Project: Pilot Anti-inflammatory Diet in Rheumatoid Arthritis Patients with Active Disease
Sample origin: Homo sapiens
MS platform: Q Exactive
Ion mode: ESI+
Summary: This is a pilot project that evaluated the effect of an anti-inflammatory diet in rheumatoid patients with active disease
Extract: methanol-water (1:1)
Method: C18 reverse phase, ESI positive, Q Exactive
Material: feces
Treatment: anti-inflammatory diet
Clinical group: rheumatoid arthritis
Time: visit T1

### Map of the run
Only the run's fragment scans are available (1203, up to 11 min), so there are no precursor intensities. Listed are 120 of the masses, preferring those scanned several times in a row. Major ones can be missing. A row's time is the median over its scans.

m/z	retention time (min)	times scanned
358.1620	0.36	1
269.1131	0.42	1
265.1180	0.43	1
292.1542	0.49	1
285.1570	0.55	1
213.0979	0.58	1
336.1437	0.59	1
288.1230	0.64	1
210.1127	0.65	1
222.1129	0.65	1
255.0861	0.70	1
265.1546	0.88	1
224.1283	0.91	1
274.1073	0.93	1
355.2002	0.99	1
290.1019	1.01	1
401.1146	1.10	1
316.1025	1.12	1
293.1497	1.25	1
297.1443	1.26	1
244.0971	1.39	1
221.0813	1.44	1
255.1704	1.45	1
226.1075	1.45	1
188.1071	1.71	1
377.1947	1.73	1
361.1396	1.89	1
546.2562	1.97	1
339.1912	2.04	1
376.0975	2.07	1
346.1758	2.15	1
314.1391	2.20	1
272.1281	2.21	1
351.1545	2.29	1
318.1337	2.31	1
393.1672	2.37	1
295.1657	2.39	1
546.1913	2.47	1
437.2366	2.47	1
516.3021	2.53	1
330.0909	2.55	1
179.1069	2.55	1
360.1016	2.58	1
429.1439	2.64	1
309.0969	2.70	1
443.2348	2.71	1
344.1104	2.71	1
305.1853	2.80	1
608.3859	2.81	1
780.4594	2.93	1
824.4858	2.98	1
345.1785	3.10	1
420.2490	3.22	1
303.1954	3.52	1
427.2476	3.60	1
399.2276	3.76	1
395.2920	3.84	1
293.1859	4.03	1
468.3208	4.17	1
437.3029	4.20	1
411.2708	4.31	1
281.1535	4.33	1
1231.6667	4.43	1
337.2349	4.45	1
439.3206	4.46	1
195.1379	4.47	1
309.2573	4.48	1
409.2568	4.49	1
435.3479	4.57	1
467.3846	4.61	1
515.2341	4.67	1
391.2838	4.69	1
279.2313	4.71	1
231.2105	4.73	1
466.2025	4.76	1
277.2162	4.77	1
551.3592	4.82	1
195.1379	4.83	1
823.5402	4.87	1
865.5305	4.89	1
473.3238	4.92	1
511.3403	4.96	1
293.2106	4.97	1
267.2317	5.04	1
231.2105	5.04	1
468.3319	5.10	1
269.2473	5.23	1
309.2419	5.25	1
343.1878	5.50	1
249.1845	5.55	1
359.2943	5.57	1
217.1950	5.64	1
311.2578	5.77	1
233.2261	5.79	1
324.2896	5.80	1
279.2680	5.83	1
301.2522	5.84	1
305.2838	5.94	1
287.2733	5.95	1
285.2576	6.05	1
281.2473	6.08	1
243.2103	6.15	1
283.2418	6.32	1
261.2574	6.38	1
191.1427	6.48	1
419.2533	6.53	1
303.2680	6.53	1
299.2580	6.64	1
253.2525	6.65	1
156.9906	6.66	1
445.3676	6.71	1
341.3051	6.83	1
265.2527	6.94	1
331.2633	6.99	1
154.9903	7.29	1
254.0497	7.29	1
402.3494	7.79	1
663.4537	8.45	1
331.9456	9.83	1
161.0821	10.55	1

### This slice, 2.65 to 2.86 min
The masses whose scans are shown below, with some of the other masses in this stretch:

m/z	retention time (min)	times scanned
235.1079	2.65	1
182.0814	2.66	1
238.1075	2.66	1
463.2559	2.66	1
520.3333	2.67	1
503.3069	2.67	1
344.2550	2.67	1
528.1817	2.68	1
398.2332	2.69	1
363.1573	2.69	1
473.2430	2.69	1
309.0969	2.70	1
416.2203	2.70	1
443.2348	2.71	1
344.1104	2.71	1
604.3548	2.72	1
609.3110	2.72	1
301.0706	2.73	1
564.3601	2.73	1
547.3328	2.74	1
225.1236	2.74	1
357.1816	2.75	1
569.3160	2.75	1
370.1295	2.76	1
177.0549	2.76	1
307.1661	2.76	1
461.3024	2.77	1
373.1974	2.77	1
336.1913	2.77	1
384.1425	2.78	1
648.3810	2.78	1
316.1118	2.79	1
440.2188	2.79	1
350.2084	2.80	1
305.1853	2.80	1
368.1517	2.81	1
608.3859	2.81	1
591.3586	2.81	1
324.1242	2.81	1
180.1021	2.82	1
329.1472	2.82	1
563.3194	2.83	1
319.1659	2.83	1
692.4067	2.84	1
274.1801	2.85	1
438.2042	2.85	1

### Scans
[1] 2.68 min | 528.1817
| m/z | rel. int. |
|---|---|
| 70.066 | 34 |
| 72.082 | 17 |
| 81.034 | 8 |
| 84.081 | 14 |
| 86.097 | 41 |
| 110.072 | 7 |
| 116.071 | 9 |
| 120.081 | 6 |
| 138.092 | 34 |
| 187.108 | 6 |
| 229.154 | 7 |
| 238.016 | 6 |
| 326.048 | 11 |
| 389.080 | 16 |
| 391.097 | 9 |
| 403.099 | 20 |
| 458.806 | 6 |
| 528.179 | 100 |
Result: Low-mass fragments fit 138.092 C8H12NO+, 120.081 C8H10N+, 116.071 C5H10NO2+, 86.097 C5H12N+, 84.081 C5H10N+, 81.034 C5H5O+, 72.082 C4H10N+, 70.066 C4H8N+. Often a marker: 120.081 (phenylalanine immonium), 86.097 (leucine or isoleucine immonium), 84.081 (lysine or pipecolate immonium); isomers are possible.

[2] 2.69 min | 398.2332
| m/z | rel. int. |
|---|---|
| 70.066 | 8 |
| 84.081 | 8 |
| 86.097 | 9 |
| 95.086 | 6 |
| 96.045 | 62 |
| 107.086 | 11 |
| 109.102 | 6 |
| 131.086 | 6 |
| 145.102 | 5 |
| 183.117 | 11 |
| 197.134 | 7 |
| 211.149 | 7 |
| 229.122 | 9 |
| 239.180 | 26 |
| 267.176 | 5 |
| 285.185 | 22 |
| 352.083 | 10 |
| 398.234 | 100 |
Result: Best ion formula, uncertain: C24H32NO4+.
Assigned peaks:
  70.066 C4H8N+
  84.081 C5H10N+
  86.097 C5H12N+
  95.086 C7H11+
  96.045 C5H6NO+
  107.086 C8H11+
  109.102 C8H13+
  131.086 C10H11+
  145.102 C11H13+
  183.117 C14H15+
  197.134 C15H17+
  211.149 C16H19+ (C8H13NO4 lost)
  229.122 C15H17O2+ (C9H15NO2 lost)
  239.180 C18H23+ (C6H9NO4 lost)
  267.176 C19H23O+ (C5H9NO3 lost)
  285.185 C19H25O2+ (C5H7NO2 lost)
  398.234 C24H32NO4+ precursor

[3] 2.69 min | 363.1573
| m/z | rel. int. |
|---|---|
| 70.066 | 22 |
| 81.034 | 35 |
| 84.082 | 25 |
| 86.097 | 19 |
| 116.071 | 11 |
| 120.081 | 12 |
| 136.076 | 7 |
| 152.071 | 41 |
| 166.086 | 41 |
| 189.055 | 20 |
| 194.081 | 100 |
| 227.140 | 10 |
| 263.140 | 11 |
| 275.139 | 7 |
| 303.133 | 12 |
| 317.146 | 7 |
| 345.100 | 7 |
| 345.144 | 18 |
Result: Ranked ion formulas (unconfirmed): C15H27N2O6S+ 0.13. Low-mass fragments fit 152.071 C8H10NO2+, 136.076 C8H10NO+, 120.081 C8H10N+, 116.071 C5H10NO2+, 86.097 C5H12N+, 84.082 C5H10N+, 81.034 C5H5O+, 70.066 C4H8N+. Often a marker: 86.097 (leucine or isoleucine immonium), 84.082 (lysine or pipecolate immonium), 70.066 (proline immonium); isomers are possible.

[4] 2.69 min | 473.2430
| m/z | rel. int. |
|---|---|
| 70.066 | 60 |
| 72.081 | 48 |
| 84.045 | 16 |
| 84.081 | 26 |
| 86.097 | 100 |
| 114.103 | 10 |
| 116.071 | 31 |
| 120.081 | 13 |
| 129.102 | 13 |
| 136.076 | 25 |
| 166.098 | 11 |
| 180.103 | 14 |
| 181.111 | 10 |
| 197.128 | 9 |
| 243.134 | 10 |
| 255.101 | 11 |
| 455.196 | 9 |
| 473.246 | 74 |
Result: Low-mass fragments fit 166.098 C8H12N3O+, 136.076 C8H10NO+, 129.102 C6H13N2O+, 120.081 C8H10N+, 116.071 C5H10NO2+, 114.103 C5H12N3+, 86.097 C5H12N+, 84.081 C5H10N+, 84.045 C4H6NO+, 72.081 C4H10N+, 70.066 C4H8N+. Often a marker: 136.076 (tyrosine immonium), 86.097 (leucine or isoleucine immonium), 84.081 (lysine or pipecolate immonium); isomers are possible.

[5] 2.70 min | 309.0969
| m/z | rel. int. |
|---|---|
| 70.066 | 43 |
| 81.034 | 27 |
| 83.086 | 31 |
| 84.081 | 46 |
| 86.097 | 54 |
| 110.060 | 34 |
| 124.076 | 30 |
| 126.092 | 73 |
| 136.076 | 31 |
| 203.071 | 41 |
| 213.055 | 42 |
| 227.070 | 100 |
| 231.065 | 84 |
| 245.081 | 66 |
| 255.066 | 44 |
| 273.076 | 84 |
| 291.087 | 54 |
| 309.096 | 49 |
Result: Neutral losses: H2O to 291.087, 2 H2O to 273.076, 3 H2O to 255.066, CH2O2 + H2O to 245.081. Low-mass fragments fit 136.076 C8H10NO+, 126.092 C7H12NO+, 124.076 C7H10NO+, 110.060 C6H8NO+, 86.097 C5H12N+, 84.081 C5H10N+, 83.086 C6H11+, 81.034 C5H5O+, 70.066 C4H8N+. Often a marker: 136.076 (tyrosine immonium), 86.097 (leucine or isoleucine immonium), 84.081 (lysine or pipecolate immonium); isomers are possible.

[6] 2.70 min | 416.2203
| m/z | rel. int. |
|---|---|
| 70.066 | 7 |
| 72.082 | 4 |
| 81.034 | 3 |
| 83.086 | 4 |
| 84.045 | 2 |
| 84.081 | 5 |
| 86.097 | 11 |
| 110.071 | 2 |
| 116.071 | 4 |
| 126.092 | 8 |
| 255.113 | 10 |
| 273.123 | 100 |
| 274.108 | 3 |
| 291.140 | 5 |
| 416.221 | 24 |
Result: Best ion formula, uncertain: C22H30N3O5+.
Assigned peaks:
  70.066 C4H8N+
  84.081 C5H10N+
  86.097 C5H12N+
  116.071 C5H10NO2+
  126.092 C7H12NO+
  255.113 C15H15N2O2+ (C7H15NO3 lost)
  273.123 C15H17N2O3+ (C7H13NO2 lost)
  416.221 C22H30N3O5+ precursor

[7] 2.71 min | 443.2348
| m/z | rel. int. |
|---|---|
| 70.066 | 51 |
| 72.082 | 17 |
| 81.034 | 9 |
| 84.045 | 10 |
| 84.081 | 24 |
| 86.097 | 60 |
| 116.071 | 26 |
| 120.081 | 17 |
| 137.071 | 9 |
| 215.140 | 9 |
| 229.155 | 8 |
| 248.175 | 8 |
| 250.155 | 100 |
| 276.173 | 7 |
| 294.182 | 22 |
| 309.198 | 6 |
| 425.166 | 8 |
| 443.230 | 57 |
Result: Low-mass fragments fit 137.071 C7H9N2O+, 120.081 C8H10N+, 116.071 C5H10NO2+, 86.097 C5H12N+, 84.081 C5H10N+, 84.045 C4H6NO+, 81.034 C5H5O+, 72.082 C4H10N+, 70.066 C4H8N+. Often a marker: 120.081 (phenylalanine immonium), 86.097 (leucine or isoleucine immonium), 84.081 (lysine or pipecolate immonium); isomers are possible.

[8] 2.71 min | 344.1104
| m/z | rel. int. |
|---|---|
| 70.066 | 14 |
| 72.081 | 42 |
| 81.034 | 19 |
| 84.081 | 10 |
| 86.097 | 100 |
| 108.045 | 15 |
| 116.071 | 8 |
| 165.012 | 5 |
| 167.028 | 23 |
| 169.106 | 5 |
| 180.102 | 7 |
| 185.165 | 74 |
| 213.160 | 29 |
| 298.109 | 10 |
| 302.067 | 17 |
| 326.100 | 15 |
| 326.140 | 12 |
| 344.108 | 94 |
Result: Ranked ion formulas (unconfirmed): C14H22N3O3S2+ 0.16. Neutral losses: H2O to 326.100. Low-mass fragments fit 116.071 C5H10NO2+, 108.045 C6H6NO+, 86.097 C5H12N+, 84.081 C5H10N+, 81.034 C5H5O+, 72.081 C4H10N+, 70.066 C4H8N+. Often a marker: 86.097 (leucine or isoleucine immonium); isomers are possible.

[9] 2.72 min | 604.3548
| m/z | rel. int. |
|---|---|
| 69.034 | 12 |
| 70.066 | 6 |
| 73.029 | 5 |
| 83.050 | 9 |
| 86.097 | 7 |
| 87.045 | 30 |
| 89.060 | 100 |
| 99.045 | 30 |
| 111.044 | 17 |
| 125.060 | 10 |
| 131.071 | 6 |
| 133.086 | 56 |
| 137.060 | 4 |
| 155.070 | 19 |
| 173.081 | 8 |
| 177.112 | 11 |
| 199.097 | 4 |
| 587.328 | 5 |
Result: Likely formula C26H50O14 ([M+NH4]+, ion C26H54NO14+).
Assigned peaks:
  69.034 C4H5O+
  73.029 C3H5O2+
  83.050 C5H7O+
  87.045 C4H7O2+
  89.060 C4H9O2+
  99.045 C5H7O2+
  111.044 C6H7O2+
  125.060 C7H9O2+
  131.071 C6H11O3+
  133.086 C6H13O3+
  137.060 C8H9O2+
  155.070 C8H11O3+
  173.081 C8H13O4+
  177.112 C8H17O4+
  199.097 C10H15O4+
  587.328 C26H51O14+ (NH3 lost)

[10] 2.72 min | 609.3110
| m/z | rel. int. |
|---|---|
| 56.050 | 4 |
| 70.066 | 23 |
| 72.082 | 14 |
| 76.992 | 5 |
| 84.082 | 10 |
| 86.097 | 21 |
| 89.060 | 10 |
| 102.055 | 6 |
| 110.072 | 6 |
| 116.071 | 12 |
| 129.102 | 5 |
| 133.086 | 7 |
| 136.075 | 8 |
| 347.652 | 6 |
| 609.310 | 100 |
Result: Appears at about the same time as scan 9, and together they fit one molecule, C26H50O14, as [M+NH4]+ there and [M+Na]+ here. From this scan alone: Low-mass fragments fit 133.086 C6H13O3+, 116.071 C5H10NO2+, 102.055 C4H8NO2+, 89.060 C4H9O2+, 86.097 C5H12N+, 84.082 C5H10N+, 72.082 C4H10N+, 70.066 C4H8N+, 56.050 C3H6N+. Often a marker: 133.086 (polyethylene glycol unit), 89.060 (polyethylene glycol unit), 86.097 (leucine or isoleucine immonium); isomers are possible.

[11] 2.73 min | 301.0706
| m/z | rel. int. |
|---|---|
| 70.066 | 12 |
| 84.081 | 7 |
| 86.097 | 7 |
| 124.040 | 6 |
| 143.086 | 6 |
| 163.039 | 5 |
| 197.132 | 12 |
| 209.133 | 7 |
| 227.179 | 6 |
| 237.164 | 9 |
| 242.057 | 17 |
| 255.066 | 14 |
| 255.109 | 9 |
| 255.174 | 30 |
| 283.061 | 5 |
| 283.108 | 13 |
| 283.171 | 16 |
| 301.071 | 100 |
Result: Neutral losses: H2O to 283.061, CH2O2 to 255.066. Low-mass fragments fit 143.086 C11H11+, 124.040 C6H6NO2+, 86.097 C5H12N+, 84.081 C5H10N+, 70.066 C4H8N+. Often a marker: 86.097 (leucine or isoleucine immonium), 84.081 (lysine or pipecolate immonium), 70.066 (proline immonium); isomers are possible.

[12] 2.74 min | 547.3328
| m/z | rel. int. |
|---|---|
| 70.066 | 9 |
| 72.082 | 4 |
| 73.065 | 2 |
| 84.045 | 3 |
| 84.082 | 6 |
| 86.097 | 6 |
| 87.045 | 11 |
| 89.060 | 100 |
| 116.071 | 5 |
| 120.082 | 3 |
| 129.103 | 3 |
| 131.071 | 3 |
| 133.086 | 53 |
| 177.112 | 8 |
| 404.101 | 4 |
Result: Likely dodecaethylene glycol, OCCOCCOCCOCCOCCOCCOCCOCCOCCOCCOCCOCCO (C24H50O13, [M+H]+).
Structure candidates for C24H50O13 [M+H]+, most likely first:
  dodecaethylene glycol, OCCOCCOCCOCCOCCOCCOCCOCCOCCOCCOCCOCCO, p=0.82
  not listed, p=0.18
Assigned peaks:
  87.045 C4H7O2+
  89.060 C4H9O2+
  133.086 C6H13O3+
  177.112 C8H17O4+

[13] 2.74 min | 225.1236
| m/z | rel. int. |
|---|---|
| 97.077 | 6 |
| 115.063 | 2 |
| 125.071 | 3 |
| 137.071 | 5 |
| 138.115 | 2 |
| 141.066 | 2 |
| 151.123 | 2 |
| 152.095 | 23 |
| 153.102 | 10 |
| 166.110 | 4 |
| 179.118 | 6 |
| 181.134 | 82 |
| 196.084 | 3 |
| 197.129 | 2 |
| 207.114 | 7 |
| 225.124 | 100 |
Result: The ion is C11H17N2O3+.
Assigned peaks:
  97.077 C5H9N2+ (C6H8O3 lost)
  125.071 C6H9N2O+ (C5H8O2 lost)
  137.071 C7H9N2O+ (C4H8O2 lost)
  152.095 C8H12N2O+•
  153.102 C8H13N2O+ (C3H4O2 lost)
  179.118 C10H15N2O+ (CH2O2 lost)
  181.134 C10H17N2O+ (CO2 lost)
  207.114 C11H15N2O2+ (H2O lost)
  225.124 C11H17N2O3+ precursor

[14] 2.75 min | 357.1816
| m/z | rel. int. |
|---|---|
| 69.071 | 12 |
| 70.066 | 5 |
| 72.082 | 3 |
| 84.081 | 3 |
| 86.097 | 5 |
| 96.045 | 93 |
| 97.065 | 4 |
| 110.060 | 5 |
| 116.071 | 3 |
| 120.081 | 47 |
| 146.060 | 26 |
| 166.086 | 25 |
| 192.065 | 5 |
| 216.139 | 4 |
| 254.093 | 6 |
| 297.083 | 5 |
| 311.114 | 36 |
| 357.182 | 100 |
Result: Likely formula C20H24N2O4 ([M+H]+, ion C20H25N2O4+).
Assigned peaks:
  69.071 C5H9+
  70.066 C4H8N+
  86.097 C5H12N+
  96.045 C5H6NO+
  97.065 C6H9O+
  110.060 C6H8NO+
  120.081 C8H10N+
  146.060 C9H8NO+
  166.086 C9H12NO2+ (C11H13NO2 lost)
  192.065 C10H10NO3+ (C10H15NO lost)
  216.139 C14H18NO+ (C6H7NO3 lost)
  357.182 C20H25N2O4+ precursor

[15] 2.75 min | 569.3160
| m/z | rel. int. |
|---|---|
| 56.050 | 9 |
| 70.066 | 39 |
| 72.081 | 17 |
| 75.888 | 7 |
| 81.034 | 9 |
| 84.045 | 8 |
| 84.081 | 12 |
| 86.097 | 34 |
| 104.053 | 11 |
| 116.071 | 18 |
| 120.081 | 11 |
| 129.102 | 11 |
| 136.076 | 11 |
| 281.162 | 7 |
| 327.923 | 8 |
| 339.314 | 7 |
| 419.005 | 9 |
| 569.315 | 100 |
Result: Elutes with scan 12, and together they fit one molecule, C24H50O13, as [M+H]+ there and [M+Na]+ here. Without that clue: Low-mass fragments fit 136.076 C8H10NO+, 129.102 C6H13N2O+, 120.081 C8H10N+, 116.071 C5H10NO2+, 86.097 C5H12N+, 84.081 C5H10N+, 84.045 C4H6NO+, 81.034 C5H5O+, 72.081 C4H10N+, 70.066 C4H8N+, 56.050 C3H6N+. Often a marker: 136.076 (tyrosine immonium), 120.081 (phenylalanine immonium), 86.097 (leucine or isoleucine immonium); isomers are possible.

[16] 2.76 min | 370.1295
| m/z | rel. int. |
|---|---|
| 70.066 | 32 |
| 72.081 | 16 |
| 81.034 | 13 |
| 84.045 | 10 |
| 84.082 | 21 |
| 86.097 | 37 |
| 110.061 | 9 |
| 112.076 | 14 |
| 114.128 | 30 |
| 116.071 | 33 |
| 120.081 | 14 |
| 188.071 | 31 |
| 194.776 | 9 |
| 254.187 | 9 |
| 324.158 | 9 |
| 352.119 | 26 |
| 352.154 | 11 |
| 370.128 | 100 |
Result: Ranked ion formulas (unconfirmed): C20H20NO6+ 0.60. Top candidate: [M+H]+ of C20H19NO6. Assuming C20H20NO6+: peaks explained: 352.119 C20H18NO5+, 188.071 C11H10NO2+, 120.081 C8H10N+, 116.071 C5H10NO2+, 112.076 C6H10NO+, 110.061 C6H8NO+, 86.097 C5H12N+, 84.082 C5H10N+, 84.045 C4H6NO+, 81.034 C5H5O+, 72.081 C4H10N+, 70.066 C4H8N+. Neutral losses: H2O to 352.119.

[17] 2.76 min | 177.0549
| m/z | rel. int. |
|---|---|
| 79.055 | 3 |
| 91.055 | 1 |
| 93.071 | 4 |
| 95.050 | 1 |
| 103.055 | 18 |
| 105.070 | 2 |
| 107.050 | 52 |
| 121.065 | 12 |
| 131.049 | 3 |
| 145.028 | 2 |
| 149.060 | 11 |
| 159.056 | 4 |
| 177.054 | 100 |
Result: The ion is C10H9O3+. Possibly formed in the source.
Assigned peaks:
  79.055 C6H7+ (C4H2O3 lost)
  93.071 C7H9+ (C3O3 lost)
  103.055 C8H7+ (C2H2O3 lost)
  107.050 C7H7O+ (C3H2O2 lost)
  121.065 C8H9O+ (C2O2 lost)
  131.049 C9H7O+ (CH2O2 lost)
  145.028 C9H5O2+ (CH4O lost)
  149.060 C9H9O2+ (CO lost)
  177.054 C10H9O3+ precursor

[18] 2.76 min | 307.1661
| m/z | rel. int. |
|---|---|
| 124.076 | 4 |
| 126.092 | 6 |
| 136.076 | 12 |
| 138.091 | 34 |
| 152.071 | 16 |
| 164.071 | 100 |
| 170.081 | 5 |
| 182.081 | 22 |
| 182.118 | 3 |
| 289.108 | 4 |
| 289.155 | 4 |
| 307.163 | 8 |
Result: The ion is C16H23N2O4+.
Assigned peaks:
  126.092 C7H12NO+ (C9H11NO3 lost)
  136.076 C8H10NO+ (C8H13NO3 lost)
  138.091 C8H12NO+ (C8H11NO3 lost)
  152.071 C8H10NO2+ (C8H13NO2 lost)
  164.071 C9H10NO2+ (C7H13NO2 lost)
  170.081 C8H12NO3+ (C8H11NO lost)
  182.081 C9H12NO3+ (C7H11NO lost)
  307.163 C16H23N2O4+ precursor

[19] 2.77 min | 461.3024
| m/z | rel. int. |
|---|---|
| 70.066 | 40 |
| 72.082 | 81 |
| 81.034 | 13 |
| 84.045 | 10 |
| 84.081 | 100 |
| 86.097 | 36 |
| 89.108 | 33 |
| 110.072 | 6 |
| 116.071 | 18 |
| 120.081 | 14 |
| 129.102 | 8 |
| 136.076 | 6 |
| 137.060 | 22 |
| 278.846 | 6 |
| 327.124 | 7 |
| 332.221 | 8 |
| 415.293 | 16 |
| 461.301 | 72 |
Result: Ranked ion formulas (unconfirmed): C26H41N2O5+ 0.36. Low-mass fragments fit 136.076 C8H10NO+, 120.081 C8H10N+, 116.071 C5H10NO2+, 110.072 C5H8N3+, 89.108 C4H13N2+, 86.097 C5H12N+, 84.081 C5H10N+, 84.045 C4H6NO+, 81.034 C5H5O+, 72.082 C4H10N+, 70.066 C4H8N+. Often a marker: 86.097 (leucine or isoleucine immonium), 84.081 (lysine or pipecolate immonium), 70.066 (proline immonium); isomers are possible.

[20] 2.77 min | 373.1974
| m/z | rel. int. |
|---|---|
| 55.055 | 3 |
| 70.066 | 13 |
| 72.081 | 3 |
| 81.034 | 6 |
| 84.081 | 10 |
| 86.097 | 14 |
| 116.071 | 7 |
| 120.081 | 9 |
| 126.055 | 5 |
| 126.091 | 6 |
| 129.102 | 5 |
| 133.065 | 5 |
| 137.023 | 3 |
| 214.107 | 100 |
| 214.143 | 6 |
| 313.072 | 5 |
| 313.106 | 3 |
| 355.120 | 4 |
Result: Ranked ion formulas (unconfirmed): C17H29N2O7+ 0.12. Low-mass fragments fit 126.055 C6H8NO2+, 120.081 C8H10N+, 116.071 C5H10NO2+, 86.097 C5H12N+, 84.081 C5H10N+, 81.034 C5H5O+, 70.066 C4H8N+.

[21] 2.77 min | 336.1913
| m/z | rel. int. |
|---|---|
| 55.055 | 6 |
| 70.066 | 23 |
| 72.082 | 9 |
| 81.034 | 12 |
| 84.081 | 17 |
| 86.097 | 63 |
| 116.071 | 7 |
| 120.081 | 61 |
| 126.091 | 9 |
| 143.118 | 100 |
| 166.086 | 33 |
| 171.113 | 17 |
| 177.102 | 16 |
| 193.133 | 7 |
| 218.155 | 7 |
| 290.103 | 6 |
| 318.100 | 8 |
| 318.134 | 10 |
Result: Likely formula C17H25N3O4 ([M+H]+, ion C17H26N3O4+).
Structure candidates for C17H25N3O4 [M+H]+, most likely first:
  Gly-Ile-Phe, CCC(C)C(NC(=O)CN)C(=O)NC(Cc1ccccc1)C(=O)O, p=0.22
  Gly-Leu-Phe, CC(C)CC(NC(=O)CN)C(=O)NC(Cc1ccccc1)C(=O)O, p=0.19
  not listed, p=0.59
Assigned peaks:
  55.055 C4H7+
  70.066 C4H8N+
  72.082 C4H10N+
  81.034 C5H5O+
  84.081 C5H10N+
  86.097 C5H12N+
  116.071 C5H10NO2+
  120.081 C8H10N+
  126.091 C7H12NO+
  143.118 C7H15N2O+ (C10H11NO3 lost)
  166.086 C9H12NO2+ (C8H14N2O2 lost)
  171.113 C8H15N2O2+ (C9H11NO2 lost)
  177.102 C10H13N2O+ (C7H13NO3 lost)
  193.133 C11H17N2O+ (C6H9NO3 lost)
  218.155 C14H20NO+ (C3H6N2O3 lost)

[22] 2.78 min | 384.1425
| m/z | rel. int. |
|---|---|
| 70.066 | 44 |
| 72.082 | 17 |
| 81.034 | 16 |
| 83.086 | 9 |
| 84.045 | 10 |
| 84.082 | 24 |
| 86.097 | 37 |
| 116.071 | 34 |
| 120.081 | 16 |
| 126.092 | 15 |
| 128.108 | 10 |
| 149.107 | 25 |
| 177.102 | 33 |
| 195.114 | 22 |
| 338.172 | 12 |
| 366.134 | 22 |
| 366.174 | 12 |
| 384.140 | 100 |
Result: Low-mass fragments fit 149.107 C9H13N2+, 128.108 C7H14NO+, 126.092 C7H12NO+, 120.081 C8H10N+, 116.071 C5H10NO2+, 86.097 C5H12N+, 84.082 C5H10N+, 84.045 C4H6NO+, 81.034 C5H5O+, 72.082 C4H10N+, 70.066 C4H8N+. Often a marker: 120.081 (phenylalanine immonium), 86.097 (leucine or isoleucine immonium), 84.082 (lysine or pipecolate immonium); isomers are possible.

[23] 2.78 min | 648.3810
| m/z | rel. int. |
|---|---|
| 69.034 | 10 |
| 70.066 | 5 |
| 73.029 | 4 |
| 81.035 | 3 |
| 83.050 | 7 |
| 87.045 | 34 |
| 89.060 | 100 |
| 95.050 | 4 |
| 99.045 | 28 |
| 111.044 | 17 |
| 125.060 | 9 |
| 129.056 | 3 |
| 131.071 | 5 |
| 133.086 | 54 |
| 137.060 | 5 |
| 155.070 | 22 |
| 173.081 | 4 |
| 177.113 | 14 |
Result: Likely formula C28H54O15 ([M+NH4]+, ion C28H58NO15+).
Structure candidates for C28H54O15 [M+NH4]+, most likely first:
  OCCOCCOCCOCCOCCOCCOC1COC2C(OCCOCCOCCOCCOCCO)COC12 (in silico), p=0.14
  not listed, p=0.86
Assigned peaks:
  69.034 C4H5O+
  73.029 C3H5O2+
  83.050 C5H7O+
  87.045 C4H7O2+
  89.060 C4H9O2+
  99.045 C5H7O2+
  111.044 C6H7O2+
  125.060 C7H9O2+
  131.071 C6H11O3+
  133.086 C6H13O3+
  137.060 C8H9O2+
  155.070 C8H11O3+
  173.081 C8H13O4+
  177.113 C8H17O4+

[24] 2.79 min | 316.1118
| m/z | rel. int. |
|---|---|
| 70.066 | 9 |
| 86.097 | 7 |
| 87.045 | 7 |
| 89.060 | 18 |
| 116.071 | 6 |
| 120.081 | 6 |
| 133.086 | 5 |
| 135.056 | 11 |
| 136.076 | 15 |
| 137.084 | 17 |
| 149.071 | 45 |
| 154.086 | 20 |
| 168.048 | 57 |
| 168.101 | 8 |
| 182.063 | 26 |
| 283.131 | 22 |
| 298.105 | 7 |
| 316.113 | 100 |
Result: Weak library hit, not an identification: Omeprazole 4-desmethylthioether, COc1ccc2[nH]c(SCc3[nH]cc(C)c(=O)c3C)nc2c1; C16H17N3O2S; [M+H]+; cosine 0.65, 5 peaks. Ranked ion formulas (unconfirmed): C16H18N3O2S+ 0.45. Low-mass fragments fit 136.076 C8H10NO+, 120.081 C8H10N+, 116.071 C5H10NO2+, 89.060 C4H9O2+, 87.045 C4H7O2+, 86.097 C5H12N+, 70.066 C4H8N+. Often a marker: 136.076 (tyrosine immonium), 89.060 (polyethylene glycol unit), 70.066 (proline immonium); isomers are possible.

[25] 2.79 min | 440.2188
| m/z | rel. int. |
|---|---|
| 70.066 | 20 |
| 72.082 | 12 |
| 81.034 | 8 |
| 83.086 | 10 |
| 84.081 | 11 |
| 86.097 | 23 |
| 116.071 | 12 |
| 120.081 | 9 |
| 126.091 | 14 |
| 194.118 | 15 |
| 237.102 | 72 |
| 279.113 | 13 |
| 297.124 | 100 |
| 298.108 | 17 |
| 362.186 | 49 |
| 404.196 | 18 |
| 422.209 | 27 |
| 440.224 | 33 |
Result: Best ion formula, uncertain: C24H30N3O5+.
Assigned peaks:
  70.066 C4H8N+
  72.082 C4H10N+
  81.034 C5H5O+
  83.086 C6H11+
  84.081 C5H10N+
  86.097 C5H12N+
  116.071 C5H10NO2+
  120.081 C8H10N+
  126.091 C7H12NO+
  194.118 C11H16NO2+
  237.102 C15H13N2O+
  279.113 C17H15N2O2+ (C7H15NO3 lost)
  297.124 C17H17N2O3+ (C7H13NO2 lost)
  298.108 C17H16NO4+ (C7H14N2O lost)
  362.186 C22H24N3O2+ (C2H6O3 lost)
  404.196 C24H26N3O3+ (2 H2O lost)
  422.209 C24H28N3O4+ (H2O lost)
  440.224 C24H30N3O5+ precursor

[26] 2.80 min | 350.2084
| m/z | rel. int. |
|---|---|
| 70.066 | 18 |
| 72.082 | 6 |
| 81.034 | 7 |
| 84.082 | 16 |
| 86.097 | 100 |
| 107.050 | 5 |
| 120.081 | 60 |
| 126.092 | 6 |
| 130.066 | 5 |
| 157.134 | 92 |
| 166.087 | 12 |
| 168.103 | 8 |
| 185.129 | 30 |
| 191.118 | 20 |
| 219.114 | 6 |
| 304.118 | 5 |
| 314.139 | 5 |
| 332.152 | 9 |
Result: Tentatively Ala-Leu-Phe, CC(C)CC(NC(=O)C(C)N)C(=O)NC(Cc1ccccc1)C(=O)O or a related isomer (C18H27N3O4, [M+H]+).
Structure candidates for C18H27N3O4 [M+H]+, most likely first:
  Ala-Leu-Phe, CC(C)CC(NC(=O)C(C)N)C(=O)NC(Cc1ccccc1)C(=O)O, p=0.40
  Ala-Ile-Phe, CCC(C)C(NC(=O)C(C)N)C(=O)NC(Cc1ccccc1)C(=O)O, p=0.04
  Ala-Phe-Leu, CC(C)CC(NC(=O)C(Cc1ccccc1)NC(=O)C(C)N)C(=O)O, p=0.03
  not listed, p=0.53
Assigned peaks:
  70.066 C4H8N+
  72.082 C4H10N+
  81.034 C5H5O+
  84.082 C5H10N+
  86.097 C5H12N+
  120.081 C8H10N+
  126.092 C7H12NO+
  130.066 C9H8N+
  157.134 C8H17N2O+ (C10H11NO3 lost)
  166.087 C9H12NO2+ (C9H16N2O2 lost)
  168.103 C9H14NO2+ (C9H14N2O2 lost)
  185.129 C9H17N2O2+ (C9H11NO2 lost)
  191.118 C11H15N2O+ (C7H13NO3 lost)

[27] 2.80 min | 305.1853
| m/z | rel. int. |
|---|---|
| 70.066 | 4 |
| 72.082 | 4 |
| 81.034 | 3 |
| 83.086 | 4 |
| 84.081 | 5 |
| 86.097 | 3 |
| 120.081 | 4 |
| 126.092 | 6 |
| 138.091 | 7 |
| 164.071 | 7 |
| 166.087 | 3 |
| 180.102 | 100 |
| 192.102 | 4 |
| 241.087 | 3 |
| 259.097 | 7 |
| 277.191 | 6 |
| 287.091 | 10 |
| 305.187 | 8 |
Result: Best ion formula, uncertain: C17H25N2O3+.
Assigned peaks:
  83.086 C6H11+
  84.081 C5H10N+
  126.092 C7H12NO+ (C10H13NO2 lost)
  138.091 C8H12NO+ (C9H13NO2 lost)
  164.071 C9H10NO2+ (C8H15NO lost)
  180.102 C10H14NO2+ (C7H11NO lost)
  192.102 C11H14NO2+ (C6H11NO lost)
  277.191 C16H25N2O2+ (CO lost)
  305.187 C17H25N2O3+ precursor

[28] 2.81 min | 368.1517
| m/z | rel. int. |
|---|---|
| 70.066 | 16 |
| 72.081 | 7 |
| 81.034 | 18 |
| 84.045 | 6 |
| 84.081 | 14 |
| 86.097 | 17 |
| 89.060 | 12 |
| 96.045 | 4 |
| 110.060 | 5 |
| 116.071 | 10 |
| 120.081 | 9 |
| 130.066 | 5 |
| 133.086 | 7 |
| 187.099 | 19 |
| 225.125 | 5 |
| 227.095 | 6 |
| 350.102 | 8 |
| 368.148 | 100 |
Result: Ranked ion formulas (unconfirmed): C18H26NO5S+ 0.43. Low-mass fragments fit 133.086 C6H13O3+, 130.066 C9H8N+, 120.081 C8H10N+, 116.071 C5H10NO2+, 110.060 C6H8NO+, 96.045 C5H6NO+, 89.060 C4H9O2+, 86.097 C5H12N+, 84.081 C5H10N+, 84.045 C4H6NO+, 81.034 C5H5O+, 72.081 C4H10N+, 70.066 C4H8N+. Often a marker: 133.086 (polyethylene glycol unit), 130.066 (indole methylene), 120.081 (phenylalanine immonium); isomers are possible.

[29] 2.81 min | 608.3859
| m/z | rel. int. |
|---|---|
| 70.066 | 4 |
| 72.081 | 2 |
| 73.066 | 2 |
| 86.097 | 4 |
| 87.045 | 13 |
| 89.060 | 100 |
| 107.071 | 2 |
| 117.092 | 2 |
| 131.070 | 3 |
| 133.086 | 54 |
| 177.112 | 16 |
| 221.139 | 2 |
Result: Formula C26H54O14, ion [M+NH4]+. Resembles HO-PEG13-OH (OCCOCCOCCOCCOCCOCCOCCOCCOCCOCCOCCOCCOCCO) but not peak for peak; possibly an isomer.
Assigned peaks:
  73.066 C4H9O+
  87.045 C4H7O2+
  89.060 C4H9O2+
  117.092 C6H13O2+
  133.086 C6H13O3+
  177.112 C8H17O4+
  221.139 C10H21O5+

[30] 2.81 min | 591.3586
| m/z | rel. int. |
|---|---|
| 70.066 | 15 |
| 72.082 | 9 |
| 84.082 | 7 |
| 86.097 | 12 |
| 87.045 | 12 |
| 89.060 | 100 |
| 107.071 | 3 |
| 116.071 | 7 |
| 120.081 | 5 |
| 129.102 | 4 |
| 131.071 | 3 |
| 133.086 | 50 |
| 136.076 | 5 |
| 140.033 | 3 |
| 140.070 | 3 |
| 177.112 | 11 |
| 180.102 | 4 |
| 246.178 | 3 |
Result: Appears at about the same time as scan 29, and together they fit one molecule, C26H54O14, as [M+NH4]+ there and [M+H]+ here. Going by this scan only: Low-mass fragments fit 133.086 C6H13O3+, 116.071 C5H10NO2+, 89.060 C4H9O2+, 87.045 C4H7O2+, 86.097 C5H12N+, 84.082 C5H10N+, 72.082 C4H10N+, 70.066 C4H8N+. Often a marker: 133.086 (polyethylene glycol unit), 89.060 (polyethylene glycol unit), 70.066 (proline immonium); isomers are possible.

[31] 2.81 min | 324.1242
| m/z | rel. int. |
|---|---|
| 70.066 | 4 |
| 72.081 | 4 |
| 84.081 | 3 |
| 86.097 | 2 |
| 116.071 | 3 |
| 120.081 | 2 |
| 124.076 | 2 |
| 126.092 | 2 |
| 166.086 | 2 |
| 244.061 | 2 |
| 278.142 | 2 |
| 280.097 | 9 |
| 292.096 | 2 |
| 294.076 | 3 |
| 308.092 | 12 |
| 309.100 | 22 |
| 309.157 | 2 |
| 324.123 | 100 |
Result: Ranked ion formulas (unconfirmed): C19H18NO4+ 0.33. Low-mass fragments fit 126.092 C7H12NO+, 124.076 C7H10NO+, 120.081 C8H10N+, 116.071 C5H10NO2+, 86.097 C5H12N+, 84.081 C5H10N+, 72.081 C4H10N+, 70.066 C4H8N+. Often a marker: 70.066 (proline immonium); isomers are possible.

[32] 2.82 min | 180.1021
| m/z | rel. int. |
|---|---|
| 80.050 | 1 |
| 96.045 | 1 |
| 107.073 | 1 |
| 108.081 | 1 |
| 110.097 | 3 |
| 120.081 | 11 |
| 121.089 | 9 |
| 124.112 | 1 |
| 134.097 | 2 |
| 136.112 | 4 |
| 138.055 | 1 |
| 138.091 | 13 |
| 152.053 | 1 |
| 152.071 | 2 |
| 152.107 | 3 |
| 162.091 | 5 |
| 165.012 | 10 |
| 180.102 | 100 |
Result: The ion is C10H14NO2+. Possibly formed in the source.
Assigned peaks:
  80.050 C5H6N+ (C5H8O2 lost)
  96.045 C5H6NO+ (C5H8O lost)
  108.081 C7H10N+ (C3H4O2 lost)
  110.097 C7H12N+ (C3H2O2 lost)
  120.081 C8H10N+ (C2H4O2 lost)
  121.089 C8H11N+•
  124.112 C8H14N+ (C2O2 lost)
  134.097 C9H12N+ (CH2O2 lost)
  136.112 C9H14N+ (CO2 lost)
  138.055 C7H8NO2+ (C3H6 lost)
  138.091 C8H12NO+ (C2H2O lost)
  152.071 C8H10NO2+ (C2H4 lost)
  152.107 C9H14NO+ (CO lost)
  162.091 C10H12NO+ (H2O lost)
  180.102 C10H14NO2+ precursor

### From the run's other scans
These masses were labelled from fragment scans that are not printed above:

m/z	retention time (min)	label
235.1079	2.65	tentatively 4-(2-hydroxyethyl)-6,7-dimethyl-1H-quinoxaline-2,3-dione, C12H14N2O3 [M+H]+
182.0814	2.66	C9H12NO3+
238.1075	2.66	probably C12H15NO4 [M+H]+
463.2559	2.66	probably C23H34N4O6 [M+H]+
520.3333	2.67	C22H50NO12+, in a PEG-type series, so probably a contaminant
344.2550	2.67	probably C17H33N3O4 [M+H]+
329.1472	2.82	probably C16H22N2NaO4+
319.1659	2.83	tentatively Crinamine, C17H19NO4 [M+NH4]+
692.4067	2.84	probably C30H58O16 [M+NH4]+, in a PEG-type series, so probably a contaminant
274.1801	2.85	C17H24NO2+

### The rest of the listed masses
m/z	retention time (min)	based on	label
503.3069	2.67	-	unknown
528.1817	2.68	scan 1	unknown
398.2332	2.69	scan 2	tentatively C24H32NO4+
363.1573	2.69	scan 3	unknown
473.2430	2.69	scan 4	unknown
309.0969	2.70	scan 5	unknown
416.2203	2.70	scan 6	tentatively C22H30N3O5+
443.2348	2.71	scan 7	unknown
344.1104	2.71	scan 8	unknown
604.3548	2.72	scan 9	probably C26H50O14 [M+NH4]+, in a PEG-type series, so probably a contaminant
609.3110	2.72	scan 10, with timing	probably [M+Na]+ of the molecule that gives 604.3548 (C26H50O14), in a PEG-type series, so probably a contaminant
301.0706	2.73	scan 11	unknown
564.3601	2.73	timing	probably [M+NH4]+ of the molecule that gives 547.3328 (likely dodecaethylene glycol), usually a lab contaminant
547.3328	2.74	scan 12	likely dodecaethylene glycol, C24H50O13 [M+H]+, usually a lab contaminant
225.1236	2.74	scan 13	C11H17N2O3+
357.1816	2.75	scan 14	probably C20H24N2O4 [M+H]+
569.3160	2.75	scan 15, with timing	probably [M+Na]+ of the molecule that gives 547.3328 (likely dodecaethylene glycol), usually a lab contaminant
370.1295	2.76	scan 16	unknown
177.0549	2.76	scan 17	C10H9O3+
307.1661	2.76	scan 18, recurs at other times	C16H23N2O4+ (perhaps background, or a peak's tail)
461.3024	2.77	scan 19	unknown
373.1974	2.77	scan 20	unknown
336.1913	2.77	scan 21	probably C17H25N3O4 [M+H]+
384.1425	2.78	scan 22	unknown
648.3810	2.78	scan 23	probably C28H54O15 [M+NH4]+, in a PEG-type series, so probably a contaminant
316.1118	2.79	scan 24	unknown
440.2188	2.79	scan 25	tentatively C24H30N3O5+
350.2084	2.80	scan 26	tentatively Ala-Leu-Phe or an isomer, C18H27N3O4 [M+H]+
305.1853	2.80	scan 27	tentatively C17H25N2O3+
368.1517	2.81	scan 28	unknown
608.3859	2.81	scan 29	tentatively HO-PEG13-OH or an isomer, C26H54O14 [M+NH4]+, usually a lab contaminant
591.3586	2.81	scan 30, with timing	probably [M+H]+ of the molecule that gives 608.3859 (tentatively HO-PEG13-OH or an isomer), usually a lab contaminant
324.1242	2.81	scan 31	unknown
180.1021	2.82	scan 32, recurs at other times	C10H14NO2+ (perhaps background, or a peak's tail)
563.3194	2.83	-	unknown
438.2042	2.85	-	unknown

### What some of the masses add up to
- At 2.72 min, 2 masses probably come from one molecule, C26H50O14, in a PEG-type series, so probably a contaminant: 604.3548 [M+NH4]+ and 609.3110 [M+Na]+.
- At 2.74 min, 3 masses probably come from one molecule, likely dodecaethylene glycol (C24H50O13), usually a lab contaminant: 547.3328 [M+H]+, 569.3160 [M+Na]+ and 564.3601 [M+NH4]+.
- At 2.81 min, 2 masses probably come from one molecule, tentatively HO-PEG13-OH or an isomer (C26H54O14), usually a lab contaminant: 608.3859 [M+NH4]+ and 591.3586 [M+H]+.